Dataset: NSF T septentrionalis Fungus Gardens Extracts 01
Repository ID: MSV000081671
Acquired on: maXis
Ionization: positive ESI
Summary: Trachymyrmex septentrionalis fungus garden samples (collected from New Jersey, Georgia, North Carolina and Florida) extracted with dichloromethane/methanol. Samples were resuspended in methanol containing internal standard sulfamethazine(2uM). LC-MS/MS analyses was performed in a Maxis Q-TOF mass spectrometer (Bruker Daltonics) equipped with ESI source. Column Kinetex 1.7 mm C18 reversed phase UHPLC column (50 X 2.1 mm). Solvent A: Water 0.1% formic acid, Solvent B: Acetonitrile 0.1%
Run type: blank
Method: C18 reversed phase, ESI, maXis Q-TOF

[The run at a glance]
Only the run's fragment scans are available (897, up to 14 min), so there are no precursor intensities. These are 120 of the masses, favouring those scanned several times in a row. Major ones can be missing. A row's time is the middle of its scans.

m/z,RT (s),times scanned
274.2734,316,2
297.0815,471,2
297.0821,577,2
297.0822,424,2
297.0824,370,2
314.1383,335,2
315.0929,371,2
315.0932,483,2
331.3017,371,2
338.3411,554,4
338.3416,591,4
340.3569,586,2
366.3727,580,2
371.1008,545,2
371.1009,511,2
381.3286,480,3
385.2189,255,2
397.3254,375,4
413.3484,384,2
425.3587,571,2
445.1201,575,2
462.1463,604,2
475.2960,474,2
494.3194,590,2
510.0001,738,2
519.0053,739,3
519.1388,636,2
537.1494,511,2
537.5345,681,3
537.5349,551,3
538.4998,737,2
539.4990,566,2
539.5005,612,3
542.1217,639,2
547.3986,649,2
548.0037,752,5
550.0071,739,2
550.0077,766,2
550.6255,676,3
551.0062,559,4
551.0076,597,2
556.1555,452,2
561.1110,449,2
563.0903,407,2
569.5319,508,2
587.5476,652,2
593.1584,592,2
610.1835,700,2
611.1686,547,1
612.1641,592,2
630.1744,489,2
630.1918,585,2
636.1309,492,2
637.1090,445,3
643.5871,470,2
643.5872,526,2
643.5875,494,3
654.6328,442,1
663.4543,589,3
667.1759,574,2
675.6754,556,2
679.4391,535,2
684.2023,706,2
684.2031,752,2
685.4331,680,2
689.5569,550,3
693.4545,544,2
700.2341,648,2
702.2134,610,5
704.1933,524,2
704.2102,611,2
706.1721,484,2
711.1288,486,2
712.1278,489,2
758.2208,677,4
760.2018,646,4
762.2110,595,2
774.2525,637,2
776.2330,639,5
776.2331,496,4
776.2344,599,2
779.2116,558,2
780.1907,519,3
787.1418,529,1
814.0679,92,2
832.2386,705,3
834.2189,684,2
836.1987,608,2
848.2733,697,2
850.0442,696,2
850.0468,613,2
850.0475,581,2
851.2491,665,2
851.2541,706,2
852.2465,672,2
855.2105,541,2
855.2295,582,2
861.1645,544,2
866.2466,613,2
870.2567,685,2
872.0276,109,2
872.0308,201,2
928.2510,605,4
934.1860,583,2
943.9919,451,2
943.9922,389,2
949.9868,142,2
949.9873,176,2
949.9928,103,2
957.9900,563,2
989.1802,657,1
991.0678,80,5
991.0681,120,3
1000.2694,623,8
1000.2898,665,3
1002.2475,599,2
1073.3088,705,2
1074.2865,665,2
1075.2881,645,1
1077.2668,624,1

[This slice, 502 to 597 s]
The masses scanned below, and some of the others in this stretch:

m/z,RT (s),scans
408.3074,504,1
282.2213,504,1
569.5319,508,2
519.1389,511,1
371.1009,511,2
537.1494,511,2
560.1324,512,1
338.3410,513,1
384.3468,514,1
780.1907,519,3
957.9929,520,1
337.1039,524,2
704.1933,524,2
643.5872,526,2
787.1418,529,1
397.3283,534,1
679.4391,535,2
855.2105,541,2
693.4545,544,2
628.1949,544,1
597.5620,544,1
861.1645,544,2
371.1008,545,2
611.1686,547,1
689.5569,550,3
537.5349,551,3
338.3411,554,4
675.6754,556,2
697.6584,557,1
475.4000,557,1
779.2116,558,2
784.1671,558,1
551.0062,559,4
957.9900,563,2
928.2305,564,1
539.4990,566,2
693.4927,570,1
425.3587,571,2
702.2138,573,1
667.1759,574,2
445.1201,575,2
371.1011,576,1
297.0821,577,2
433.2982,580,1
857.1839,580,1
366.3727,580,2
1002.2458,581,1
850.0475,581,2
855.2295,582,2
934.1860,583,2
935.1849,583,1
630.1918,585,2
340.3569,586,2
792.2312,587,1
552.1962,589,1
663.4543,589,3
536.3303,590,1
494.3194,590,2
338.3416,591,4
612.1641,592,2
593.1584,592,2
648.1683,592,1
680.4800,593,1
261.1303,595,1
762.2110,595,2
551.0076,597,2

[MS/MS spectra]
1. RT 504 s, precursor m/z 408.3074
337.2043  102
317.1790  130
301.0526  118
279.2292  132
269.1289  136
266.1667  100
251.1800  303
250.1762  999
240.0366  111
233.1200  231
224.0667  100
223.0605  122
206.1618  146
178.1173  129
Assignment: Ion formula probably C22H43NNaO4+. This scan alone may not settle the call. Much of the strong signal is not assigned to this ion.

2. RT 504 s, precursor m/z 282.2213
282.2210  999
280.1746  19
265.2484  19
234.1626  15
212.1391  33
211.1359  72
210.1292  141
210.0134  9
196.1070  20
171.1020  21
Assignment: Ion formula probably C20H28N+. This scan alone may not settle the call.

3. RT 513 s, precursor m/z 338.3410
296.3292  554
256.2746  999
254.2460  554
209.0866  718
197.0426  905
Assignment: Ion formula probably C22H44NO+.

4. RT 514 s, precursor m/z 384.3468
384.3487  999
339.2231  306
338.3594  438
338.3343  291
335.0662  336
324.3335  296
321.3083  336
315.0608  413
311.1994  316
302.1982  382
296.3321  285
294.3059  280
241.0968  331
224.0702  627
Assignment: Ion formula probably C23H46NO3+.

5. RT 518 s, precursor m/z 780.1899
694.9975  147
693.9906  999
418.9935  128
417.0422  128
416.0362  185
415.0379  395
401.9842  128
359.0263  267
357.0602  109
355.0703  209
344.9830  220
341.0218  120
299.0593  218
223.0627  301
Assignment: Likely siloxane background ion.

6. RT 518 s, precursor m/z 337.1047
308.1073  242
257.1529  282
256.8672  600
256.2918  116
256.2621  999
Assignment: Ion formula probably C20H17O5+. May be an in-source fragment. Much of the strong signal is not assigned to this ion.

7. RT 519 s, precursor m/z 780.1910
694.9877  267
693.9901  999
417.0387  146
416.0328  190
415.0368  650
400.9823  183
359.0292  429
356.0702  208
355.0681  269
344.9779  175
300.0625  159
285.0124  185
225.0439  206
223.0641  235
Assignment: Likely siloxane background ion.

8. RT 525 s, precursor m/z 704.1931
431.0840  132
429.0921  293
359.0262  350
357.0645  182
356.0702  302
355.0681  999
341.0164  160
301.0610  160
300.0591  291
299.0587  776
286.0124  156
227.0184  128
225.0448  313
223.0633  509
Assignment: Likely siloxane background ion.

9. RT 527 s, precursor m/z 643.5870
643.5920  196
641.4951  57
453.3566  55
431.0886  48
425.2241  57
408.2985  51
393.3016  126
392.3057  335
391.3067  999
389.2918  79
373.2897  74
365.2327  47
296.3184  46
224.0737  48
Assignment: Ion formula probably C39H79O6+.
Assigned peaks: m/z 643.5920 C39H79O6+ (precursor) | m/z 391.3067 C21H43O6+

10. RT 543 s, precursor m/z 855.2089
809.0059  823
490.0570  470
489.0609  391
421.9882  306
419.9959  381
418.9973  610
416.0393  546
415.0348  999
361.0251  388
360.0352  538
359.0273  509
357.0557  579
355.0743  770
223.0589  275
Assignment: Ion formula probably C42H40NaO18+. This scan alone may not settle the call.
Assigned peaks: m/z 223.0589 C11H11O5+

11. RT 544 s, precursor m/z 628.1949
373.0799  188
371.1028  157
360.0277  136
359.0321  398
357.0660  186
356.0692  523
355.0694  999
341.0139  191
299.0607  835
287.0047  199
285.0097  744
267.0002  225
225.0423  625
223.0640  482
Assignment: Likely siloxane background ion.

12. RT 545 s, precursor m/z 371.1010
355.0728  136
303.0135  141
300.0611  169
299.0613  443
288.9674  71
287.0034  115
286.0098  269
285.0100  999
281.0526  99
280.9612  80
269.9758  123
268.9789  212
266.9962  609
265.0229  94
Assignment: Likely siloxane background ion.

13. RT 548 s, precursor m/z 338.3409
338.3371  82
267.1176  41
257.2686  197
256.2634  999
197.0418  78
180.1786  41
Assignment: Ion formula probably C22H44NO+.
Assigned peaks: m/z 256.2634 C16H34NO+ (C6H10 lost)
Chance of each structure for C22H43NO [M+H]+: N-cyclohexylhexadecanamide, CCCCCCCCCCCCCCCC(=O)NC1CCCCC1, p=24% | not listed, p=76%

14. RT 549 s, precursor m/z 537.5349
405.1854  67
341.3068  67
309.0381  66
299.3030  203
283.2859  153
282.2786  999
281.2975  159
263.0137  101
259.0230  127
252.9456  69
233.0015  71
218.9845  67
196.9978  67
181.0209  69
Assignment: C34H69N2O2+; most likely C34H68N2O2 as [M+H]+. No structure assigned. Likely class: Fatty Acyls.
Assigned peaks: m/z 282.2786 C18H36NO+
Chance of each structure for C34H68N2O2 [M+H]+: N-[2-(hexadecanoylamino)ethyl]hexadecanamide, CCCCCCCCCCCCCCCC(=O)NCCNC(=O)CCCCCCCCCCCCCCC, p=38% | 2-hexyl-N-[2-(2-hexyldecanoylamino)ethyl]decanamide, CCCCCCCCC(CCCCCC)C(=O)NCCNC(=O)C(CCCCCC)CCCCCCCC, p=5% | not listed, p=57%

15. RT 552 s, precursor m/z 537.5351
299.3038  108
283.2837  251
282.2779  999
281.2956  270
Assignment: C34H69N2O2+; most likely C34H68N2O2 as [M+H]+. No structure assigned. This scan alone may not settle the call.
Assigned peaks: m/z 282.2779 C18H36NO+ | m/z 281.2956 C18H37N2+
Chance of each structure for C34H68N2O2 [M+H]+: N-[2-(hexadecanoylamino)ethyl]hexadecanamide, CCCCCCCCCCCCCCCC(=O)NCCNC(=O)CCCCCCCCCCCCCCC, p=31% | 2-hexyl-N-[2-(2-hexyldecanoylamino)ethyl]decanamide, CCCCCCCCC(CCCCCC)C(=O)NCCNC(=O)C(CCCCCC)CCCCCCCC, p=4% | not listed, p=65%

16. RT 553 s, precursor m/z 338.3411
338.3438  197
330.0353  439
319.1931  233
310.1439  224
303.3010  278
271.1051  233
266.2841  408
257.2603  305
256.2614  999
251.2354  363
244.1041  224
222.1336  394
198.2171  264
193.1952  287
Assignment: Ion formula C22H44NO+; adduct and structure open. This scan alone may not settle the call.

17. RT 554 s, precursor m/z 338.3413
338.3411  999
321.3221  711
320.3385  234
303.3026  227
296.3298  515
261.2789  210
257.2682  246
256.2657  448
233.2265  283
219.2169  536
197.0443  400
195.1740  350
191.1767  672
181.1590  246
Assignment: Ion formula probably C22H44NO+. Much of the strong signal is not assigned to this ion.

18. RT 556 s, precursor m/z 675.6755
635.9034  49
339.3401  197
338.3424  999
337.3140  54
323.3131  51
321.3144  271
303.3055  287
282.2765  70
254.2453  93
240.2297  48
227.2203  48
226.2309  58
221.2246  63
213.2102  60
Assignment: Ion formula probably C44H87N2O2+.
Assigned peaks: m/z 338.3424 C22H44NO+ | m/z 321.3144 C22H41O+ | m/z 303.3055 C22H39+

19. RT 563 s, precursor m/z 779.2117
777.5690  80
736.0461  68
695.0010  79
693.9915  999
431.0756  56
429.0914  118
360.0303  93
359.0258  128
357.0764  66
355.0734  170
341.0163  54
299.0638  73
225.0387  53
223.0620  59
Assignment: Likely siloxane background ion. This scan alone may not settle the call.

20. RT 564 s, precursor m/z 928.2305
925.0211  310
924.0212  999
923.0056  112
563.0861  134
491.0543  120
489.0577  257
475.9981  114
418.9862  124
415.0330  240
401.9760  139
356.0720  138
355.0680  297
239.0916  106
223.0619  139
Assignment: Likely siloxane background ion. This scan alone may not settle the call.

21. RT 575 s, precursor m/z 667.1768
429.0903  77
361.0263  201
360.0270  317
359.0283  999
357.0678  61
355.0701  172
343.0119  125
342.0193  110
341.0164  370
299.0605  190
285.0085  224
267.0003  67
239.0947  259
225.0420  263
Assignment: Likely siloxane background ion.

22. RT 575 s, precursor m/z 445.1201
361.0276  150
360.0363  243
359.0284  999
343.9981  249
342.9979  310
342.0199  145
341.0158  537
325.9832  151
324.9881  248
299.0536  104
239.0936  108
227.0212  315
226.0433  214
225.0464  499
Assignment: Likely siloxane background ion.

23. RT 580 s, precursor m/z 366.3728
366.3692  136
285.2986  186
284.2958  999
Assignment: [M+H]+ of C24H47NO; probably N-cyclohexyloctadecanamide, CCCCCCCCCCCCCCCCCC(=O)NC1CCCCC1 or a near isomer. This scan alone may not settle the call.
Assigned peaks: m/z 366.3692 C24H48NO+ (precursor) | m/z 284.2958 C18H38NO+ (C6H10 lost)

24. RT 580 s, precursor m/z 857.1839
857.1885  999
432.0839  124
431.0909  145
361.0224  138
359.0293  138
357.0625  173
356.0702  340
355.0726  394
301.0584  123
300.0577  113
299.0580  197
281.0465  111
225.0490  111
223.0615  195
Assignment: Likely siloxane background ion.

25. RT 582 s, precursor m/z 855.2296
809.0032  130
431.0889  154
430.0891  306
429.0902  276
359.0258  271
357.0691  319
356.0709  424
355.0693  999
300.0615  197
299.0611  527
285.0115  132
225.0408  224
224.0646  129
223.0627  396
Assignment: Likely siloxane background ion.

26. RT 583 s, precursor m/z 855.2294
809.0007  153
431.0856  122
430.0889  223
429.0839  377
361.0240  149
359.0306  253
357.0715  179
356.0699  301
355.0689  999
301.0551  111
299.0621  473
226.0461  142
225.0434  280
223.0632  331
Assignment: Likely siloxane background ion.

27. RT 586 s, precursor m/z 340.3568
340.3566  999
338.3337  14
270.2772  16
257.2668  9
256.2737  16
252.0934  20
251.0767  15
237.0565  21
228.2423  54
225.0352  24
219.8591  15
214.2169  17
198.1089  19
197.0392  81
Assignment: Ion formula C22H46NO+; adduct and structure open. This scan alone may not settle the call.

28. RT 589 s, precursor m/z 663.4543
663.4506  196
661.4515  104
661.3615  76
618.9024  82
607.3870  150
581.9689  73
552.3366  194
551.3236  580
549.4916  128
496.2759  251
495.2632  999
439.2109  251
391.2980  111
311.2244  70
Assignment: Tentatively Tris(2,4-di-tert-butylphenyl)phosphate, CC(C)(C)c1ccc(OP(=O)(Oc2ccc(C(C)(C)C)cc2C(C)(C)C)Oc2ccc(C(C)(C)C)cc2C(C)(C)C)c(C(C)(C)C)c1 or a related isomer (C42H63O4P, [M+H]+).

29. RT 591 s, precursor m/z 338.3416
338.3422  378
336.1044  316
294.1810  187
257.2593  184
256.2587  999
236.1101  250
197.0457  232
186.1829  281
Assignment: Ion formula C22H44NO+; adduct and structure open. This scan alone may not settle the call. Much of the strong signal is not assigned to this ion.

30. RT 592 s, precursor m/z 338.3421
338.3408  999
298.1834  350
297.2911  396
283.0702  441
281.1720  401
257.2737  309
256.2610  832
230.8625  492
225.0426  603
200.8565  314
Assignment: Ion formula C22H44NO+; adduct and structure open. This scan alone may not settle the call. Much of the strong signal is not assigned to this ion.

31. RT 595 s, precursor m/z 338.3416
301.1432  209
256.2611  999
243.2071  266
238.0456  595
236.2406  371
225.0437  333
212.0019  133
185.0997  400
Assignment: Ion formula C22H44NO+; adduct and structure open. This scan alone may not settle the call. Much of the strong signal is not assigned to this ion.

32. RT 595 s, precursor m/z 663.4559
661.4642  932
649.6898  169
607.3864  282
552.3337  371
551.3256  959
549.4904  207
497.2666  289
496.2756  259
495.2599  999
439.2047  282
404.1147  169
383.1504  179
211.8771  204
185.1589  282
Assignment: Ion formula probably C42H64O4P+. Much of the strong signal is not assigned to this ion.

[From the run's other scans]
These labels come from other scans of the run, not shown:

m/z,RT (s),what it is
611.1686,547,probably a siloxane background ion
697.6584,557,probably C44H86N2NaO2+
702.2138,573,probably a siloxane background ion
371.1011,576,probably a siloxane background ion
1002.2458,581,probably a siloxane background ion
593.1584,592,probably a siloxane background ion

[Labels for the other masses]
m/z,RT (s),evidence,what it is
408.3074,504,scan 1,tentatively C22H43NNaO4+ (the spectrum may be mixed)
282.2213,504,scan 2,tentatively C20H28N+
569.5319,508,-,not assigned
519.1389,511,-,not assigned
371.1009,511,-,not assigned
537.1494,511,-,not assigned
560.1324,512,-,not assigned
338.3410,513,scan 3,tentatively C22H44NO+
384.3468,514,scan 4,tentatively C23H46NO3+
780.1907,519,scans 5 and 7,probably a siloxane background ion
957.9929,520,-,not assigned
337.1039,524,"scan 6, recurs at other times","tentatively C20H17O5+ (the spectrum may be mixed) (perhaps background, or a peak's tail)"
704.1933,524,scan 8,probably a siloxane background ion
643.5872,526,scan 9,tentatively C39H79O6+
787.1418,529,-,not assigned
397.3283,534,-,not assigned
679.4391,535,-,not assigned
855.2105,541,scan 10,tentatively C42H40NaO18+
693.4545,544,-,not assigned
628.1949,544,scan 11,probably a siloxane background ion
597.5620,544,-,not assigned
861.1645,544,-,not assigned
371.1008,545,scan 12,probably a siloxane background ion
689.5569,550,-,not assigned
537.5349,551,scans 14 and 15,probably C34H68N2O2 [M+H]+
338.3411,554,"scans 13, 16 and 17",tentatively C22H44NO+
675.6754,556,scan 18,tentatively C44H87N2O2+
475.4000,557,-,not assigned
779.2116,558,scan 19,probably a siloxane background ion
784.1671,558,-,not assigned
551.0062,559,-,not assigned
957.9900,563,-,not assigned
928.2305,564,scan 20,probably a siloxane background ion
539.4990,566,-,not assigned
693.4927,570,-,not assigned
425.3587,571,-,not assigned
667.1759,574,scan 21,probably a siloxane background ion
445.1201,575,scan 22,probably a siloxane background ion
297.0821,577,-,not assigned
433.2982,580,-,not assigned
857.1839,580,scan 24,probably a siloxane background ion
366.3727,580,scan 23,"likely N-cyclohexyloctadecanamide or an isomer, C24H47NO [M+H]+, usually a lab contaminant"
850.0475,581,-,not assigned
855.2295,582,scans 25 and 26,probably a siloxane background ion
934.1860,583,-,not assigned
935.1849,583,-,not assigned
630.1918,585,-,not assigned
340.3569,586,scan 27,probably C22H46NO+
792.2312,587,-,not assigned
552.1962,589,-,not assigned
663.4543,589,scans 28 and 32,"tentatively Tris(2,4-di-tert-butylphenyl)phosphate or an isomer, C42H63O4P [M+H]+, usually a lab contaminant"
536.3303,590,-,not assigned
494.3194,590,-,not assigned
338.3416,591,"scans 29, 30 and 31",probably C22H44NO+ (the spectrum may be mixed)
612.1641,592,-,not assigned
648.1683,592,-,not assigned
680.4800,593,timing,"probably [M+NH4]+ of the molecule that gives 663.4543 (tentatively Tris(2,4-di-tert-butylphenyl)phosphate or an isomer), usually a lab contaminant"
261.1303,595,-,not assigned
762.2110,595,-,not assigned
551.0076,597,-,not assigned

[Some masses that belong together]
- At 589 s, 2 masses probably come from one molecule, tentatively Tris(2,4-di-tert-butylphenyl)phosphate or an isomer (C42H63O4P), usually a lab contaminant: 663.4543 [M+H]+ and 680.4800 [M+NH4]+.